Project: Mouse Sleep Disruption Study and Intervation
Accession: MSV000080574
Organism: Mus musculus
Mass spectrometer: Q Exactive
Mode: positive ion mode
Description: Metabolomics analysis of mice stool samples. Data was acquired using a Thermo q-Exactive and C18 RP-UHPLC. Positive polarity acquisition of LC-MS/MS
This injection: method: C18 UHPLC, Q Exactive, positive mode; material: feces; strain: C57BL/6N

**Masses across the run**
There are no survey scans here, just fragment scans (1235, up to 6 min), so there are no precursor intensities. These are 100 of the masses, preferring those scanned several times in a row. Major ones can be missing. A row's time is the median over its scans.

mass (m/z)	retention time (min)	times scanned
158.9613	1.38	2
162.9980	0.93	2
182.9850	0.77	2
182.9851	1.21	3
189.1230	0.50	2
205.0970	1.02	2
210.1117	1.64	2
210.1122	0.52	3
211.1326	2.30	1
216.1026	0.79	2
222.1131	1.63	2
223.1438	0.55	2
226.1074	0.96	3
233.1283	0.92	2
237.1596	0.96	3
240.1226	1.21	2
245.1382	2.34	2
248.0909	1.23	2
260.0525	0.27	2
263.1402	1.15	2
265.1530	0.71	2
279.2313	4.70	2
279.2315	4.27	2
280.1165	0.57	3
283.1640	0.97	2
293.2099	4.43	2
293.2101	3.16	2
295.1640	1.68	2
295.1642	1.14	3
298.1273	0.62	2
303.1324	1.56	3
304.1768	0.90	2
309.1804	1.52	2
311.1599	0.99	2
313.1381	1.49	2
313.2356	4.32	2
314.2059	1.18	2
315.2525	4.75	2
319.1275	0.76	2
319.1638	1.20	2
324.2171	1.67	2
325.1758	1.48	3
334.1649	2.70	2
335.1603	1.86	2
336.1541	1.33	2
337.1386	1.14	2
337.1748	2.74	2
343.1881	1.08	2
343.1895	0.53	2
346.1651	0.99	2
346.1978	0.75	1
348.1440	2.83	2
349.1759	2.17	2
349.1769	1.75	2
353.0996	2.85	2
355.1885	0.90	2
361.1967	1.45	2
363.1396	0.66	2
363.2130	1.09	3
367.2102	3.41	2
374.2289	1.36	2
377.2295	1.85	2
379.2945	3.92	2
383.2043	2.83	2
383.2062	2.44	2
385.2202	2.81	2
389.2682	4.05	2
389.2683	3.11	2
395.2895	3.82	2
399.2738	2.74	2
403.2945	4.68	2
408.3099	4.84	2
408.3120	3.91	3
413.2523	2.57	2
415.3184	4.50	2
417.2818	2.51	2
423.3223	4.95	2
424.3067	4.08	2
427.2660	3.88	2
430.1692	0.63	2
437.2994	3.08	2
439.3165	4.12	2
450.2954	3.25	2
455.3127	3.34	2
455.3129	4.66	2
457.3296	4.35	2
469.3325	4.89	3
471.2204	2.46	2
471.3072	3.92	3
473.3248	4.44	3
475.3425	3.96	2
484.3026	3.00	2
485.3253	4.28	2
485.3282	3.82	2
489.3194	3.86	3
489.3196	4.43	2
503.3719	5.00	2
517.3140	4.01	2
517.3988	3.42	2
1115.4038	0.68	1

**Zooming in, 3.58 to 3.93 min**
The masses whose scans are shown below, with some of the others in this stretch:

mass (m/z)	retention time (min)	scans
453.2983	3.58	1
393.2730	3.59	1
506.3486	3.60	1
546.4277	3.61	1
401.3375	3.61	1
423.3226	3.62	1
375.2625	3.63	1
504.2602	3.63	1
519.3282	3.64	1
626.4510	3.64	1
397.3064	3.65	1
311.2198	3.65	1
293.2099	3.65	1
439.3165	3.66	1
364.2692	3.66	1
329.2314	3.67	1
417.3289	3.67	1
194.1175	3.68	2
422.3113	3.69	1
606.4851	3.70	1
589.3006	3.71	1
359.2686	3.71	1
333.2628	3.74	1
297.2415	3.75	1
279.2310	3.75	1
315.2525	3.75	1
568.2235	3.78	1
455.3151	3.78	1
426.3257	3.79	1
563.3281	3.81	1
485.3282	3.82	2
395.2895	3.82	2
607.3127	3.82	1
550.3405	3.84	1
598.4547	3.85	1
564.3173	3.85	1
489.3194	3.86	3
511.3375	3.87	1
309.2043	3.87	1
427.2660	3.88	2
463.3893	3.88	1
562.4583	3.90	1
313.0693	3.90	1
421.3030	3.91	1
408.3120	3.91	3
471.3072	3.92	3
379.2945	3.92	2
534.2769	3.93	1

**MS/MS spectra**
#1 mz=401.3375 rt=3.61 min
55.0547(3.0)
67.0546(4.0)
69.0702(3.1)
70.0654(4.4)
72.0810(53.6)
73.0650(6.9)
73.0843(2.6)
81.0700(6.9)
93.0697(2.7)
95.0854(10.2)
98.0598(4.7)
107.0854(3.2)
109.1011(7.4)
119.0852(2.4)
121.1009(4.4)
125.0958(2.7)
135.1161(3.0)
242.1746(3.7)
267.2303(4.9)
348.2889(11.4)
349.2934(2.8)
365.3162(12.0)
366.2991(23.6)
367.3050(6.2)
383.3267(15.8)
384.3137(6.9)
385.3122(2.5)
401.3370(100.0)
C22H45N2O4+; most likely C22H44N2O4 as [M+H]+. No structure assigned. (p = 0.97).
Peak assignments:
55.0547: C4H7+
67.0546: C5H7+
69.0702: C5H9+
70.0654: C4H8N+
72.0810: C4H10N+
73.0650: C4H9O+
81.0700: C6H9+
93.0697: C7H9+
95.0854: C7H11+
98.0598: C5H8NO+
107.0854: C8H11+
109.1011: C8H13+
119.0852: C9H11+
121.1009: C9H13+
125.0958: C8H13O+
135.1161: C10H15+
242.1746: C13H24NO3+ (loss of C9H21NO)
267.2303: C17H31O2+ (loss of C5H14N2O2)
348.2889: C22H38NO2+ (loss of 2 H2O + NH3)
365.3162: C22H41N2O2+ (loss of 2 H2O)
366.2991: C22H40NO3+ (loss of H2O + NH3)
383.3267: C22H43N2O3+ (loss of H2O)
401.3370: C22H45N2O4+ precursor

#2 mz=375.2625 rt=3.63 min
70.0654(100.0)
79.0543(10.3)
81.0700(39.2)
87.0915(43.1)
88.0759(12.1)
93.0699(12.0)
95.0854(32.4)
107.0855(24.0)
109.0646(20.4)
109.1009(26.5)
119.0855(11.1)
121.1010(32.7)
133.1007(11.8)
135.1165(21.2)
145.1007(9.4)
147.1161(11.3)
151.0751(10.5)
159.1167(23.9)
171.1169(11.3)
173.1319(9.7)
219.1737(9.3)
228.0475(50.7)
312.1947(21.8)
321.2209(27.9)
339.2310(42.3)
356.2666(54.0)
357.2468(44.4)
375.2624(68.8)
The ion is C22H35N2O3+. This scan alone may not settle the call. (p = 0.93).
Peak assignments:
70.0654: C4H8N+
79.0543: C6H7+
81.0700: C6H9+
87.0915: C4H11N2+
88.0759: C4H10NO+
93.0699: C7H9+
95.0854: C7H11+
107.0855: C8H11+
109.0646: C7H9O+
109.1009: C8H13+
119.0855: C9H11+
121.1010: C9H13+
133.1007: C10H13+
135.1165: C10H15+
145.1007: C11H13+
147.1161: C11H15+
151.0751: C9H11O2+
159.1167: C12H15+
171.1169: C13H15+
173.1319: C13H17+
219.1737: C15H23O+ (loss of C7H12N2O2)
312.1947: C20H26NO2+
375.2624: C22H35N2O3+ precursor

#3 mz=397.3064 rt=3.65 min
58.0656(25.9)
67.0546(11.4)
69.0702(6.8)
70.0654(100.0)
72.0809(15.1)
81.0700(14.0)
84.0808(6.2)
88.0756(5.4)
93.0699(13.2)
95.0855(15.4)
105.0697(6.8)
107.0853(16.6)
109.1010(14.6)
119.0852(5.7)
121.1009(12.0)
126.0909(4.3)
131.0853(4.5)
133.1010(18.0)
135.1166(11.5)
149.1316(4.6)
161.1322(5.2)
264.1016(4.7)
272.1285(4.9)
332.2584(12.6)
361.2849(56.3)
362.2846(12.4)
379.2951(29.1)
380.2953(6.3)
C22H41N2O4+; most likely C22H40N2O4 as [M+H]+. No structure assigned. (p = 0.75).
Peak assignments:
58.0656: C3H8N+
67.0546: C5H7+
69.0702: C5H9+
70.0654: C4H8N+
72.0809: C4H10N+
81.0700: C6H9+
84.0808: C5H10N+
88.0756: C4H10NO+
93.0699: C7H9+
95.0855: C7H11+
105.0697: C8H9+
107.0853: C8H11+
109.1010: C8H13+
119.0852: C9H11+
121.1009: C9H13+
126.0909: C7H12NO+
131.0853: C10H11+
133.1010: C10H13+
135.1166: C10H15+
149.1316: C11H17+
161.1322: C12H17+
332.2584: C21H34NO2+
361.2849: C22H37N2O2+ (loss of 2 H2O)
379.2951: C22H39N2O3+ (loss of H2O)

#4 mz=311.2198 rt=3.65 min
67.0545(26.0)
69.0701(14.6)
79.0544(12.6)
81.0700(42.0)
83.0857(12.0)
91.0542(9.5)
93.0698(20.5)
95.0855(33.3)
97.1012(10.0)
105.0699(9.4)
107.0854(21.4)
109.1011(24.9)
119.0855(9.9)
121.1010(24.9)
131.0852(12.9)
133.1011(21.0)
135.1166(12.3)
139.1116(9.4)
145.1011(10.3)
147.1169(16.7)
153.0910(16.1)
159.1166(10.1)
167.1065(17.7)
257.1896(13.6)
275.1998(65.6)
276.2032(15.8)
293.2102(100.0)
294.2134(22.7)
The ion is C18H31O4+. (p = 1.00).
Peak assignments:
67.0545: C5H7+
69.0701: C5H9+
79.0544: C6H7+
81.0700: C6H9+
83.0857: C6H11+
91.0542: C7H7+
93.0698: C7H9+
95.0855: C7H11+
97.1012: C7H13+
105.0699: C8H9+
107.0854: C8H11+
109.1011: C8H13+
119.0855: C9H11+ (loss of C9H20O4)
121.1010: C9H13+ (loss of C9H18O4)
131.0852: C10H11+
133.1011: C10H13+ (loss of C8H18O4)
135.1166: C10H15+ (loss of C8H16O4)
139.1116: C9H15O+ (loss of C9H16O3)
145.1011: C11H13+
147.1169: C11H15+ (loss of C7H16O4)
153.0910: C9H13O2+ (loss of C9H18O2)
159.1166: C12H15+
167.1065: C10H15O2+ (loss of C8H16O2)
257.1896: C18H25O+ (loss of 3 H2O)
275.1998: C18H27O2+ (loss of 2 H2O)
293.2102: C18H29O3+ (loss of H2O)

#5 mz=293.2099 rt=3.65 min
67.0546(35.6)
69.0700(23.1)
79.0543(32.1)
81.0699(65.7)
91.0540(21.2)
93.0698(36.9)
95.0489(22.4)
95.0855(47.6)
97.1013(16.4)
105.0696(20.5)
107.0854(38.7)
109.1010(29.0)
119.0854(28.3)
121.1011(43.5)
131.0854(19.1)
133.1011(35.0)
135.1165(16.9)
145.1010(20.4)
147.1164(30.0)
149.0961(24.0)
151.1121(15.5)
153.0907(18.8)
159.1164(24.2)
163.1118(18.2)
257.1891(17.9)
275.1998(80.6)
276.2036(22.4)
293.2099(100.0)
The ion is C18H29O3+. (p = 1.00).
Peak assignments:
67.0546: C5H7+
69.0700: C5H9+
79.0543: C6H7+
81.0699: C6H9+
91.0540: C7H7+
93.0698: C7H9+
95.0489: C6H7O+ (loss of C12H22O2)
95.0855: C7H11+ (loss of C11H18O3)
97.1013: C7H13+ (loss of C11H16O3)
105.0696: C8H9+ (loss of C10H20O3)
107.0854: C8H11+ (loss of C10H18O3)
109.1010: C8H13+ (loss of C10H16O3)
119.0854: C9H11+ (loss of C9H18O3)
121.1011: C9H13+ (loss of C9H16O3)
131.0854: C10H11+ (loss of C8H18O3)
133.1011: C10H13+ (loss of C8H16O3)
135.1165: C10H15+ (loss of C8H14O3)
145.1010: C11H13+ (loss of C7H16O3)
147.1164: C11H15+ (loss of C7H14O3)
149.0961: C10H13O+ (loss of C8H16O2)
151.1121: C10H15O+ (loss of C8H14O2)
153.0907: C9H13O2+ (loss of C9H16O)
159.1164: C12H15+ (loss of C6H14O3)
163.1118: C11H15O+ (loss of C7H14O2)
257.1891: C18H25O+ (loss of 2 H2O)
275.1998: C18H27O2+ (loss of H2O)
293.2099: C18H29O3+ precursor

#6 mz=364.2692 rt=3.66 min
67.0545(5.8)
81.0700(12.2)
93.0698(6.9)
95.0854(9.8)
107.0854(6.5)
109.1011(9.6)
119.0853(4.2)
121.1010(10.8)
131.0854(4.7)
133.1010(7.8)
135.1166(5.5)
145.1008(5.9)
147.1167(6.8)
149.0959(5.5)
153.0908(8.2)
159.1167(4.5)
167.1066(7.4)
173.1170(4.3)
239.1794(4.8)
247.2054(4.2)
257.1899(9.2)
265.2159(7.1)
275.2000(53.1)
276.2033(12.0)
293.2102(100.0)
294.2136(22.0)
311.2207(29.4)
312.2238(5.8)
C18H38NO6+; most likely C18H34O6 as [M+NH4]+. No structure assigned. (p = 0.97).
Ranked candidates for C18H34O6 [M+NH4]+:
Phloionic acid, O=C(O)CCCCCCCC(O)C(O)CCCCCCCC(=O)O, p=0.46
none of these, p=0.54
Peak assignments:
67.0545: C5H7+
81.0700: C6H9+
93.0698: C7H9+
95.0854: C7H11+
107.0854: C8H11+
109.1011: C8H13+
119.0853: C9H11+
121.1010: C9H13+
131.0854: C10H11+
133.1010: C10H13+
135.1166: C10H15+
145.1008: C11H13+
147.1167: C11H15+
149.0959: C10H13O+
153.0908: C9H13O2+
159.1167: C12H15+
167.1066: C10H15O2+
173.1170: C9H17O3+ (loss of C9H21NO3)
247.2054: C17H27O+
265.2159: C17H29O2+
275.2000: C18H27O2+
293.2102: C18H29O3+
311.2207: C18H31O4+ (loss of 2 H2O + NH3)

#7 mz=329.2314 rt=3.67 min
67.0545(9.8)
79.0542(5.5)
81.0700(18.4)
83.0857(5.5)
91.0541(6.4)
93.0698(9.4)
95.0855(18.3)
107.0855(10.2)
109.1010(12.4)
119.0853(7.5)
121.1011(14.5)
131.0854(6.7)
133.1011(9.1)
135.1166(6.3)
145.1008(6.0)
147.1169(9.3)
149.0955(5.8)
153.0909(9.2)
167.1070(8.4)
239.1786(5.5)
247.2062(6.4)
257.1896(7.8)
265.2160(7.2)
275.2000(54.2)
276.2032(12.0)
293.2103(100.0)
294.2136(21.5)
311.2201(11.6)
Appears at about the same time as scan 6, and together they fit one molecule, C18H34O6, as [M+NH4]+ there and [M+H-H2O]+ here. The ion is then C18H33O5+.
Peak assignments:
67.0545: C5H7+
79.0542: C6H7+
81.0700: C6H9+
83.0857: C6H11+
91.0541: C7H7+
93.0698: C7H9+
95.0855: C7H11+
107.0855: C8H11+
109.1010: C8H13+
119.0853: C9H11+
121.1011: C9H13+
131.0854: C10H11+
133.1011: C10H13+
135.1166: C10H15+ (loss of C8H18O5)
145.1008: C11H13+
147.1169: C11H15+
149.0955: C10H13O+
153.0909: C9H13O2+ (loss of C9H20O3)
167.1070: C10H15O2+ (loss of C8H18O3)
239.1786: C18H23+
247.2062: C17H27O+
257.1896: C18H25O+
265.2160: C17H29O2+ (loss of CH2O2 + H2O)
275.2000: C18H27O2+ (loss of 3 H2O)
293.2103: C18H29O3+ (loss of 2 H2O)
311.2201: C18H31O4+ (loss of H2O)

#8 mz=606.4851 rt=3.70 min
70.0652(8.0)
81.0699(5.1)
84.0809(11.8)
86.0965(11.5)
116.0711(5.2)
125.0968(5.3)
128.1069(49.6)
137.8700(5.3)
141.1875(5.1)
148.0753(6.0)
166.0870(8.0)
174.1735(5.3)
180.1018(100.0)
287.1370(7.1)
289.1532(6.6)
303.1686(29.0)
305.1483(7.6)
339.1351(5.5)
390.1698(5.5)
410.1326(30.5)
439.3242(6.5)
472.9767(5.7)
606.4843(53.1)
C35H64N3O5+; most likely C35H63N3O5 as [M+H]+. No structure assigned. This scan alone may not settle the call. (p = 0.85).
Peak assignments:
70.0652: C4H8N+
81.0699: C6H9+
84.0809: C5H10N+
86.0965: C5H12N+
116.0711: C5H10NO2+
125.0968: C8H13O+
128.1069: C7H14NO+
148.0753: C9H10NO+
166.0870: C9H12NO2+
180.1018: C10H14NO2+
287.1370: C16H19N2O3+
289.1532: C16H21N2O3+
303.1686: C17H23N2O3+
305.1483: C16H21N2O4+
606.4843: C35H64N3O5+ precursor

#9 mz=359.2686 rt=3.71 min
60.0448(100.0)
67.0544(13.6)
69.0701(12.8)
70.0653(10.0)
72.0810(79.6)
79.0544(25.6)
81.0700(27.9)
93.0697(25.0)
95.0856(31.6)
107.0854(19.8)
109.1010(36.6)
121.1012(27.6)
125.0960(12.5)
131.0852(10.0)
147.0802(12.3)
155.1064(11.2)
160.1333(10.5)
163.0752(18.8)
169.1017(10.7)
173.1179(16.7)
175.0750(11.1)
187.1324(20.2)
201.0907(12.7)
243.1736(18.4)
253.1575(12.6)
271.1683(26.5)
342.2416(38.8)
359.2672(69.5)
Ion formula probably C22H35N2O2+. (p = 0.54).
Peak assignments:
60.0448: C2H6NO+
67.0544: C5H7+
69.0701: C5H9+
70.0653: C4H8N+
72.0810: C4H10N+
79.0544: C6H7+
81.0700: C6H9+
93.0697: C7H9+
95.0856: C7H11+
107.0854: C8H11+
109.1010: C8H13+
121.1012: C9H13+
125.0960: C8H13O+
131.0852: C10H11+
147.0802: C10H11O+
155.1064: C9H15O2+
160.1333: C8H18NO2+ (loss of C14H17N)
163.0752: C10H11O2+ (loss of C12H24N2)
169.1017: C13H13+ (loss of C9H22N2O2)
175.0750: C11H11O2+ (loss of C11H24N2)
201.0907: C13H13O2+ (loss of C9H22N2)
243.1736: C17H23O+ (loss of C5H12N2O)
271.1683: C18H23O2+ (loss of C4H12N2)
342.2416: C22H32NO2+ (loss of NH3)
359.2672: C22H35N2O2+ precursor

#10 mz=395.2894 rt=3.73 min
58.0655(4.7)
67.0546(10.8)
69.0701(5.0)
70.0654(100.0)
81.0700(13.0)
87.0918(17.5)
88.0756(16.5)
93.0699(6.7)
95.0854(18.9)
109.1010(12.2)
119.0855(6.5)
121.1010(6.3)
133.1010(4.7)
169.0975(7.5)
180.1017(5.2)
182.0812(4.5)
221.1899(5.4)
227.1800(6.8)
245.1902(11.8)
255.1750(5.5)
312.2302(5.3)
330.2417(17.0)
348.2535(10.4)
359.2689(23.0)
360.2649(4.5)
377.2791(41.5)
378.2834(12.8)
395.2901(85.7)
The ion is C22H39N2O4+. (p = 0.99).
Peak assignments:
58.0655: C3H8N+
67.0546: C5H7+
69.0701: C5H9+
70.0654: C4H8N+
81.0700: C6H9+
87.0918: C4H11N2+
88.0756: C4H10NO+
93.0699: C7H9+
95.0854: C7H11+
109.1010: C8H13+
119.0855: C9H11+
121.1010: C9H13+
133.1010: C10H13+
169.0975: C8H13N2O2+
180.1017: C10H14NO2+
182.0812: C9H12NO3+
221.1899: C15H25O+ (loss of C7H14N2O3)
245.1902: C17H25O+ (loss of C5H14N2O3)
312.2302: C21H30NO+
330.2417: C21H32NO2+
348.2535: C21H34NO3+ (loss of CH5NO)
359.2689: C22H35N2O2+ (loss of 2 H2O)
377.2791: C22H37N2O3+ (loss of H2O)
395.2901: C22H39N2O4+ precursor

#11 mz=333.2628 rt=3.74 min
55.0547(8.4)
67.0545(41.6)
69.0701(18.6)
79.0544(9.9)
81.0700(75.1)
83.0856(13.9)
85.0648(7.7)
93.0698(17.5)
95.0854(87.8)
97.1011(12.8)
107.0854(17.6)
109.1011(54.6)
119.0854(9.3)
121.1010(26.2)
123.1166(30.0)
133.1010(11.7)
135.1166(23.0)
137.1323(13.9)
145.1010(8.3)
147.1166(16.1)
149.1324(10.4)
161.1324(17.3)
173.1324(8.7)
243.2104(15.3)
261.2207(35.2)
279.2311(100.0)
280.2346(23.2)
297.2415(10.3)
C18H37O5+; most likely C18H36O5 as [M+H]+. No structure assigned. (p = 0.97). Likely class: Fatty Acyls.
Ranked candidates for C18H36O5 [M+H]+:
CCCCCC(O)C(O)CC(O)CCCCCCCCC(=O)O (in silico), p=0.05
9,10,13-trihydroxystearic acid, CCCCCC(O)CCC(O)C(O)CCCCCCCC(=O)O, p=0.04
9,12,13-trihydroxyoctadecanoic acid, CCCCCC(O)C(O)CCC(O)CCCCCCCC(=O)O (in silico), p=0.03
none of these, p=0.88
Peak assignments:
55.0547: C4H7+
67.0545: C5H7+
69.0701: C5H9+
79.0544: C6H7+
81.0700: C6H9+
83.0856: C6H11+
85.0648: C5H9O+
93.0698: C7H9+
95.0854: C7H11+
97.1011: C7H13+
107.0854: C8H11+
109.1011: C8H13+
119.0854: C9H11+
121.1010: C9H13+
123.1166: C9H15+
133.1010: C10H13+
135.1166: C10H15+
137.1323: C10H17+
145.1010: C11H13+
147.1166: C11H15+
149.1324: C11H17+
161.1324: C12H17+
173.1324: C13H17+
243.2104: C18H27+
261.2207: C18H29O+
279.2311: C18H31O2+ (loss of 3 H2O)
297.2415: C18H33O3+ (loss of 2 H2O)

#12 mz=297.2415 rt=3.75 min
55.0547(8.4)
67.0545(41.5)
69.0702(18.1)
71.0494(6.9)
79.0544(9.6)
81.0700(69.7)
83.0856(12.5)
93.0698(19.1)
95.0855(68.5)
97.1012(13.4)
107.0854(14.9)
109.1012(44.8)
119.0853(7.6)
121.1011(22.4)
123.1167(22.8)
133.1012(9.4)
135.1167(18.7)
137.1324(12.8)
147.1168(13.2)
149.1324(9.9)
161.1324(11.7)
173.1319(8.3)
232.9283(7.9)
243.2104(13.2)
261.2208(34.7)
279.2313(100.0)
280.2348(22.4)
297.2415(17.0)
The ion is C18H33O3+. (p = 1.00).
Peak assignments:
55.0547: C4H7+
67.0545: C5H7+
69.0702: C5H9+
71.0494: C4H7O+
79.0544: C6H7+
81.0700: C6H9+
83.0856: C6H11+
93.0698: C7H9+
95.0855: C7H11+
97.1012: C7H13+
107.0854: C8H11+ (loss of C10H22O3)
109.1012: C8H13+ (loss of C10H20O3)
119.0853: C9H11+
121.1011: C9H13+ (loss of C9H20O3)
123.1167: C9H15+ (loss of C9H18O3)
133.1012: C10H13+
135.1167: C10H15+ (loss of C8H18O3)
137.1324: C10H17+ (loss of C8H16O3)
147.1168: C11H15+
149.1324: C11H17+ (loss of C7H16O3)
161.1324: C12H17+
243.2104: C18H27+ (loss of 3 H2O)
261.2208: C18H29O+ (loss of 2 H2O)
279.2313: C18H31O2+ (loss of H2O)
297.2415: C18H33O3+ precursor

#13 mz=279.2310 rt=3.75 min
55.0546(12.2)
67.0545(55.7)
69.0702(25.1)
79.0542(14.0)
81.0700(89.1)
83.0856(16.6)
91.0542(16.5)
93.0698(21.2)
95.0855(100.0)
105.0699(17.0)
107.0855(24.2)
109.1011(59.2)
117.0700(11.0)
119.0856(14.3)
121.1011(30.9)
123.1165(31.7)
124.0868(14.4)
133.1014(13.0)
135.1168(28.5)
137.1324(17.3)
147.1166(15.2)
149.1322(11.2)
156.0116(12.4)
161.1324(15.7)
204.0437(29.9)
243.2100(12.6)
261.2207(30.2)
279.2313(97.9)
The ion is C18H31O2+. (p = 1.00).
Peak assignments:
55.0546: C4H7+
67.0545: C5H7+
69.0702: C5H9+
79.0542: C6H7+
81.0700: C6H9+ (loss of C12H22O2)
83.0856: C6H11+ (loss of C12H20O2)
91.0542: C7H7+ (loss of C11H24O2)
93.0698: C7H9+ (loss of C11H22O2)
95.0855: C7H11+ (loss of C11H20O2)
105.0699: C8H9+ (loss of C10H22O2)
107.0855: C8H11+ (loss of C10H20O2)
109.1011: C8H13+ (loss of C10H18O2)
117.0700: C9H9+
119.0856: C9H11+ (loss of C9H20O2)
121.1011: C9H13+ (loss of C9H18O2)
123.1165: C9H15+ (loss of C9H16O2)
133.1014: C10H13+ (loss of C8H18O2)
135.1168: C10H15+ (loss of C8H16O2)
137.1324: C10H17+ (loss of C8H14O2)
147.1166: C11H15+ (loss of C7H16O2)
149.1322: C11H17+ (loss of C7H14O2)
161.1324: C12H17+ (loss of C6H14O2)
243.2100: C18H27+ (loss of 2 H2O)
261.2207: C18H29O+ (loss of H2O)
279.2313: C18H31O2+ precursor

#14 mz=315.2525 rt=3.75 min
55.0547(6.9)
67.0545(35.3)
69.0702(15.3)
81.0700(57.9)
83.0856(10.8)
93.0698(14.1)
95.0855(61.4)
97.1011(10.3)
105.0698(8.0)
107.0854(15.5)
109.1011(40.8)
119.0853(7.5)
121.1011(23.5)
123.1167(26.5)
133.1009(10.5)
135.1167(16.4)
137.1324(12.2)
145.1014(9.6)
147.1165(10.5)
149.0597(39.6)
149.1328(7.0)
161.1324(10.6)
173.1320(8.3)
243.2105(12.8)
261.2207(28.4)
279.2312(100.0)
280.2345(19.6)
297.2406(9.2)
Appears at about the same time as scan 11, and together they fit one molecule, C18H36O5, as [M+H]+ there and [M+H-H2O]+ here. The ion is then C18H35O4+.
Ranked candidates for C18H34O4 [M+H]+:
18-hydroxy-(9,10)-epoxy-octadecanoate, O=C(O)CCCCCCCC1OC1CCCCCCCCO, p=0.10
none of these, p=0.90
Peak assignments:
55.0547: C4H7+
67.0545: C5H7+
69.0702: C5H9+
81.0700: C6H9+
83.0856: C6H11+
93.0698: C7H9+
95.0855: C7H11+
97.1011: C7H13+
105.0698: C8H9+
107.0854: C8H11+
109.1011: C8H13+
119.0853: C9H11+
121.1011: C9H13+
123.1167: C9H15+ (loss of C9H20O4)
133.1009: C10H13+
135.1167: C10H15+
137.1324: C10H17+ (loss of C8H18O4)
145.1014: C11H13+
147.1165: C11H15+
149.1328: C11H17+
161.1324: C12H17+
173.1320: C13H17+
243.2105: C18H27+
261.2207: C18H29O+ (loss of 3 H2O)
279.2312: C18H31O2+ (loss of 2 H2O)
297.2406: C18H33O3+ (loss of H2O)

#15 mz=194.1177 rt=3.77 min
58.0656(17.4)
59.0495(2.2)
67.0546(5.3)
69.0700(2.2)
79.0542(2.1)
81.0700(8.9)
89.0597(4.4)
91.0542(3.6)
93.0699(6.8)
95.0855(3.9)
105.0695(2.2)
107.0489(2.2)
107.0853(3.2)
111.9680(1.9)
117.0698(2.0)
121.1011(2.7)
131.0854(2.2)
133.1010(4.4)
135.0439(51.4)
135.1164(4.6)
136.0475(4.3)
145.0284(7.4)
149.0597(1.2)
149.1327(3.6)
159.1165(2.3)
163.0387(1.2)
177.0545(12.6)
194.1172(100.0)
The ion is C11H16NO2+. (p = 1.00).
Ranked candidates for C11H16NO2 [M]+:
(4-carboxyphenyl)methyl-trimethylazanium, C[N+](C)(C)Cc1ccc(C(=O)O)cc1, p=0.15
none of these, p=0.85
Peak assignments:
58.0656: C3H8N+ (loss of C8H8O2)
59.0495: C3H7O+ (loss of C8H9NO)
67.0546: C5H7+ (loss of C6H9NO2)
69.0700: C5H9+ (loss of C6H7NO2)
79.0542: C6H7+ (loss of C5H9NO2)
81.0700: C6H9+ (loss of C5H7NO2)
91.0542: C7H7+ (loss of C4H9NO2)
93.0699: C7H9+ (loss of C4H7NO2)
95.0855: C7H11+ (loss of C4H5NO2)
105.0695: C8H9+ (loss of C3H7NO2)
107.0489: C7H7O+ (loss of C4H9NO)
107.0853: C8H11+ (loss of C3H5NO2)
121.1011: C9H13+ (loss of C2H3NO2)
131.0854: C10H11+ (loss of CH5NO2)
133.1010: C10H13+ (loss of CH3NO2)
135.0439: C8H7O2+ (loss of C3H9N)
135.1164: C10H15+ (loss of CHNO2)
194.1172: C11H16NO2+ precursor

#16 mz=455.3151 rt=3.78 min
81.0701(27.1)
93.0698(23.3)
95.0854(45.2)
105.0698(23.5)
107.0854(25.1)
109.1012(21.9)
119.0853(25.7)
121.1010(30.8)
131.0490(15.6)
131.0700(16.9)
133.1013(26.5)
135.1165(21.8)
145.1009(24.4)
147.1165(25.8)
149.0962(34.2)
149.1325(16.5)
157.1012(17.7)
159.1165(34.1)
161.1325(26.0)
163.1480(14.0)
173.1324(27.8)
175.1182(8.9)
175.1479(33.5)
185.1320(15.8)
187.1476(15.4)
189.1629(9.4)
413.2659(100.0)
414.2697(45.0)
Ion formula probably C29H43O4+. This scan alone may not settle the call. (p = 0.80).
Peak assignments:
81.0701: C6H9+
93.0698: C7H9+
95.0854: C7H11+
105.0698: C8H9+
107.0854: C8H11+
109.1012: C8H13+
119.0853: C9H11+
121.1010: C9H13+
131.0490: C9H7O+
131.0700: C6H11O3+
133.1013: C10H13+
135.1165: C10H15+
145.1009: C11H13+
147.1165: C11H15+
149.0962: C10H13O+
149.1325: C11H17+
157.1012: C12H13+
159.1165: C12H15+
161.1325: C12H17+
163.1480: C12H19+
173.1324: C13H17+
175.1479: C13H19+
185.1320: C14H17+
187.1476: C14H19+
189.1629: C14H21+
413.2659: C26H37O4+ (loss of C3H6)

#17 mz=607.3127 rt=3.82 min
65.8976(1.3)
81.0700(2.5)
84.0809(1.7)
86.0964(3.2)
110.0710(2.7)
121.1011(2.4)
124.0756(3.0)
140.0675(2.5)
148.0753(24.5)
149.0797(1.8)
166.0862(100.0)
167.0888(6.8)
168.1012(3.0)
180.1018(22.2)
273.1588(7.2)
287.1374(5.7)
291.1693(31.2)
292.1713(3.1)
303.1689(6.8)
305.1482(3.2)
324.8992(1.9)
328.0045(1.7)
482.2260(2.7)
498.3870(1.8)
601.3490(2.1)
The ion is C33H43N4O7+. (p = 0.97). Likely class: Tetrapyrroles and derivatives.
Peak assignments:
148.0753: C9H10NO+
166.0862: C9H12NO2+
180.1018: C10H14NO2+
273.1588: C16H21N2O2+
287.1374: C16H19N2O3+
291.1693: C16H23N2O3+
303.1689: C17H23N2O3+

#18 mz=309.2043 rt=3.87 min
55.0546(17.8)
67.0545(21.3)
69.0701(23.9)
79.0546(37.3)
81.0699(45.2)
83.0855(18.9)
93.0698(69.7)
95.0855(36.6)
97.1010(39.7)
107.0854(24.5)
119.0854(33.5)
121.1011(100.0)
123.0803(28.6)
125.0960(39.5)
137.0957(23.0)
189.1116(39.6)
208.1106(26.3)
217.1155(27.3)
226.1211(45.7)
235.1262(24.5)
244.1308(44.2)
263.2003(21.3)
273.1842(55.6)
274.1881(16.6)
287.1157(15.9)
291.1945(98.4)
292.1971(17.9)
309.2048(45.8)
Ion formula probably C18H29O4+. (p = 0.83).
Peak assignments:
55.0546: C4H7+
67.0545: C5H7+
69.0701: C5H9+
79.0546: C6H7+
81.0699: C6H9+
83.0855: C6H11+
93.0698: C7H9+
95.0855: C7H11+
97.1010: C7H13+
107.0854: C8H11+
119.0854: C9H11+ (loss of C9H18O4)
121.1011: C9H13+ (loss of C9H16O4)
123.0803: C8H11O+ (loss of C10H18O3)
125.0960: C8H13O+ (loss of C10H16O3)
137.0957: C9H13O+ (loss of C9H16O3)
189.1116: C9H17O4+ (loss of C9H12)
226.1211: C12H18O4+•
263.2003: C17H27O2+ (loss of CH2O2)
273.1842: C18H25O2+ (loss of 2 H2O)
291.1945: C18H27O3+ (loss of H2O)
309.2048: C18H29O4+ precursor

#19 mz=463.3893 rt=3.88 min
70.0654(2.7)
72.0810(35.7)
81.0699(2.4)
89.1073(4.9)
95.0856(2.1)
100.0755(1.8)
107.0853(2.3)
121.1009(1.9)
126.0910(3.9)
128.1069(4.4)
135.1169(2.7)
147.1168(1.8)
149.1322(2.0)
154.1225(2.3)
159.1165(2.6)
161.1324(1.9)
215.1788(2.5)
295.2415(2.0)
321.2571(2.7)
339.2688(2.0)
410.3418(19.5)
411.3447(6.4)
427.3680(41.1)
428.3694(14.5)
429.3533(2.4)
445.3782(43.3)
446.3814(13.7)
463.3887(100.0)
C28H51N2O3+; most likely C28H50N2O3 as [M+H]+. No structure assigned. (p = 0.98).
Peak assignments:
70.0654: C4H8N+
72.0810: C4H10N+
81.0699: C6H9+
89.1073: C4H13N2+
95.0856: C7H11+
100.0755: C5H10NO+
107.0853: C8H11+
121.1009: C9H13+
126.0910: C7H12NO+
128.1069: C7H14NO+
135.1169: C10H15+
147.1168: C11H15+
149.1322: C11H17+
154.1225: C9H16NO+
159.1165: C12H15+
161.1324: C12H17+
215.1788: C16H23+
410.3418: C28H44NO+ (loss of 2 H2O + NH3)
427.3680: C28H47N2O+ (loss of 2 H2O)
445.3782: C28H49N2O2+ (loss of H2O)
463.3887: C28H51N2O3+ precursor

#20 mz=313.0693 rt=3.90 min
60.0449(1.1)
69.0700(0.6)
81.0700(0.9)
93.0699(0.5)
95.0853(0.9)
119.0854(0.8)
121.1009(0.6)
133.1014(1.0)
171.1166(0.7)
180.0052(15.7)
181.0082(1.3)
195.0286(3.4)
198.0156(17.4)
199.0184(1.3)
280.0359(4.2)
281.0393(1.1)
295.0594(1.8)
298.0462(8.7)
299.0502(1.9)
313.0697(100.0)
C17H13O6+; most likely C17H12O6 as [M+H]+. No structure assigned. (p = 0.98).
Ranked candidates for C17H12O6 [M+H]+:
Betavulgarin, COc1c2c(cc3occ(-c4ccccc4O)c(=O)c13)OCO2, p=0.49
none of these, p=0.51
Peak assignments:
195.0286: C9H7O5+ (loss of C8H6O)
198.0156: C8H6O6+•
295.0594: C17H11O5+ (loss of H2O)
298.0462: C16H10O6+•
313.0697: C17H13O6+ precursor

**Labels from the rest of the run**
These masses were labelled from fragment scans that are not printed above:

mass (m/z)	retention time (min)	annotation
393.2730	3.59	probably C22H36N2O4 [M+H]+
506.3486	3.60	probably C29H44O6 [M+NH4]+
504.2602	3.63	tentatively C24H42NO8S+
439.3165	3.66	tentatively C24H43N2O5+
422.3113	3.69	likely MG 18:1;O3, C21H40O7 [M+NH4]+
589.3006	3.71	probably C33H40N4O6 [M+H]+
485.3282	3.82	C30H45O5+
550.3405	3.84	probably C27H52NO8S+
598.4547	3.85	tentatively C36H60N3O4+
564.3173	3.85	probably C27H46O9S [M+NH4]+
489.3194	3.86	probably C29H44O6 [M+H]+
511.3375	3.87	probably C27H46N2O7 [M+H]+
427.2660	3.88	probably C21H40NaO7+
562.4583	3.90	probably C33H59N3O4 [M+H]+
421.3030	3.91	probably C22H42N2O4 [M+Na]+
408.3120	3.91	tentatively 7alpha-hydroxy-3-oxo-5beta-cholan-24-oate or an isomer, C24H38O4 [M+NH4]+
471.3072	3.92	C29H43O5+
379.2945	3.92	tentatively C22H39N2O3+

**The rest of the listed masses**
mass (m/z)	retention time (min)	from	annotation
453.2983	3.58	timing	probably [M+H-2H2O]+ of the molecule that gives 506.3486 (C29H44O6)
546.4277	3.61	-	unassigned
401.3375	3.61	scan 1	probably C22H44N2O4 [M+H]+
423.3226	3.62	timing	probably [M+Na]+ of the molecule that gives 401.3375 (C22H44N2O4)
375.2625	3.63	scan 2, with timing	probably [M+H-H2O]+ of the molecule that gives 393.2730 (C22H36N2O4)
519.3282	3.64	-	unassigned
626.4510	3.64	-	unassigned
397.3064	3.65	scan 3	probably C22H40N2O4 [M+H]+
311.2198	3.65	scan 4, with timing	probably [M+H-2H2O]+ of the molecule that gives 364.2692 (C18H34O6)
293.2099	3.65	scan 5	C18H29O3+
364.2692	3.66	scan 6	probably C18H34O6 [M+NH4]+
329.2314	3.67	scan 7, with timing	probably [M+H-H2O]+ of the molecule that gives 364.2692 (C18H34O6)
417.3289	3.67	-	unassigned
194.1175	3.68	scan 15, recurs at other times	C11H16NO2+ (perhaps background, or a peak's tail)
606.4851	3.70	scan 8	probably C35H63N3O5 [M+H]+
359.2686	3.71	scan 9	tentatively C22H35N2O2+
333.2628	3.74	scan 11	probably C18H36O5 [M+H]+
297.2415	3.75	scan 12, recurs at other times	C18H33O3+ (perhaps background, or a peak's tail)
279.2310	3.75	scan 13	C18H31O2+
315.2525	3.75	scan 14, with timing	probably [M+H-H2O]+ of the molecule that gives 333.2628 (C18H36O5)
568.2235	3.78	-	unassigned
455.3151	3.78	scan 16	tentatively C29H43O4+
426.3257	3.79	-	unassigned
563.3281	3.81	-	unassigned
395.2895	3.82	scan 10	C22H39N2O4+
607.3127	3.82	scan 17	C33H43N4O7+
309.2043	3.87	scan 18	tentatively C18H29O4+
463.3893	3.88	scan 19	probably C28H50N2O3 [M+H]+
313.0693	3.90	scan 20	probably C17H12O6 [M+H]+
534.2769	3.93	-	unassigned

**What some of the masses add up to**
- At 3.59 min, 2 masses probably come from one molecule, C22H36N2O4: 393.2730 [M+H]+ and 375.2625 [M+H-H2O]+.
- At 3.60 min, 2 masses probably come from one molecule, C29H44O6: 506.3486 [M+NH4]+ and 453.2983 [M+H-2H2O]+.
- At 3.61 min, 2 masses probably come from one molecule, C22H44N2O4: 401.3375 [M+H]+ and 423.3226 [M+Na]+.
- At 3.66 min, 3 masses probably come from one molecule, C18H34O6: 364.2692 [M+NH4]+, 329.2314 [M+H-H2O]+ and 311.2198 [M+H-2H2O]+.
- At 3.74 min, 2 masses probably come from one molecule, C18H36O5: 333.2628 [M+H]+ and 315.2525 [M+H-H2O]+.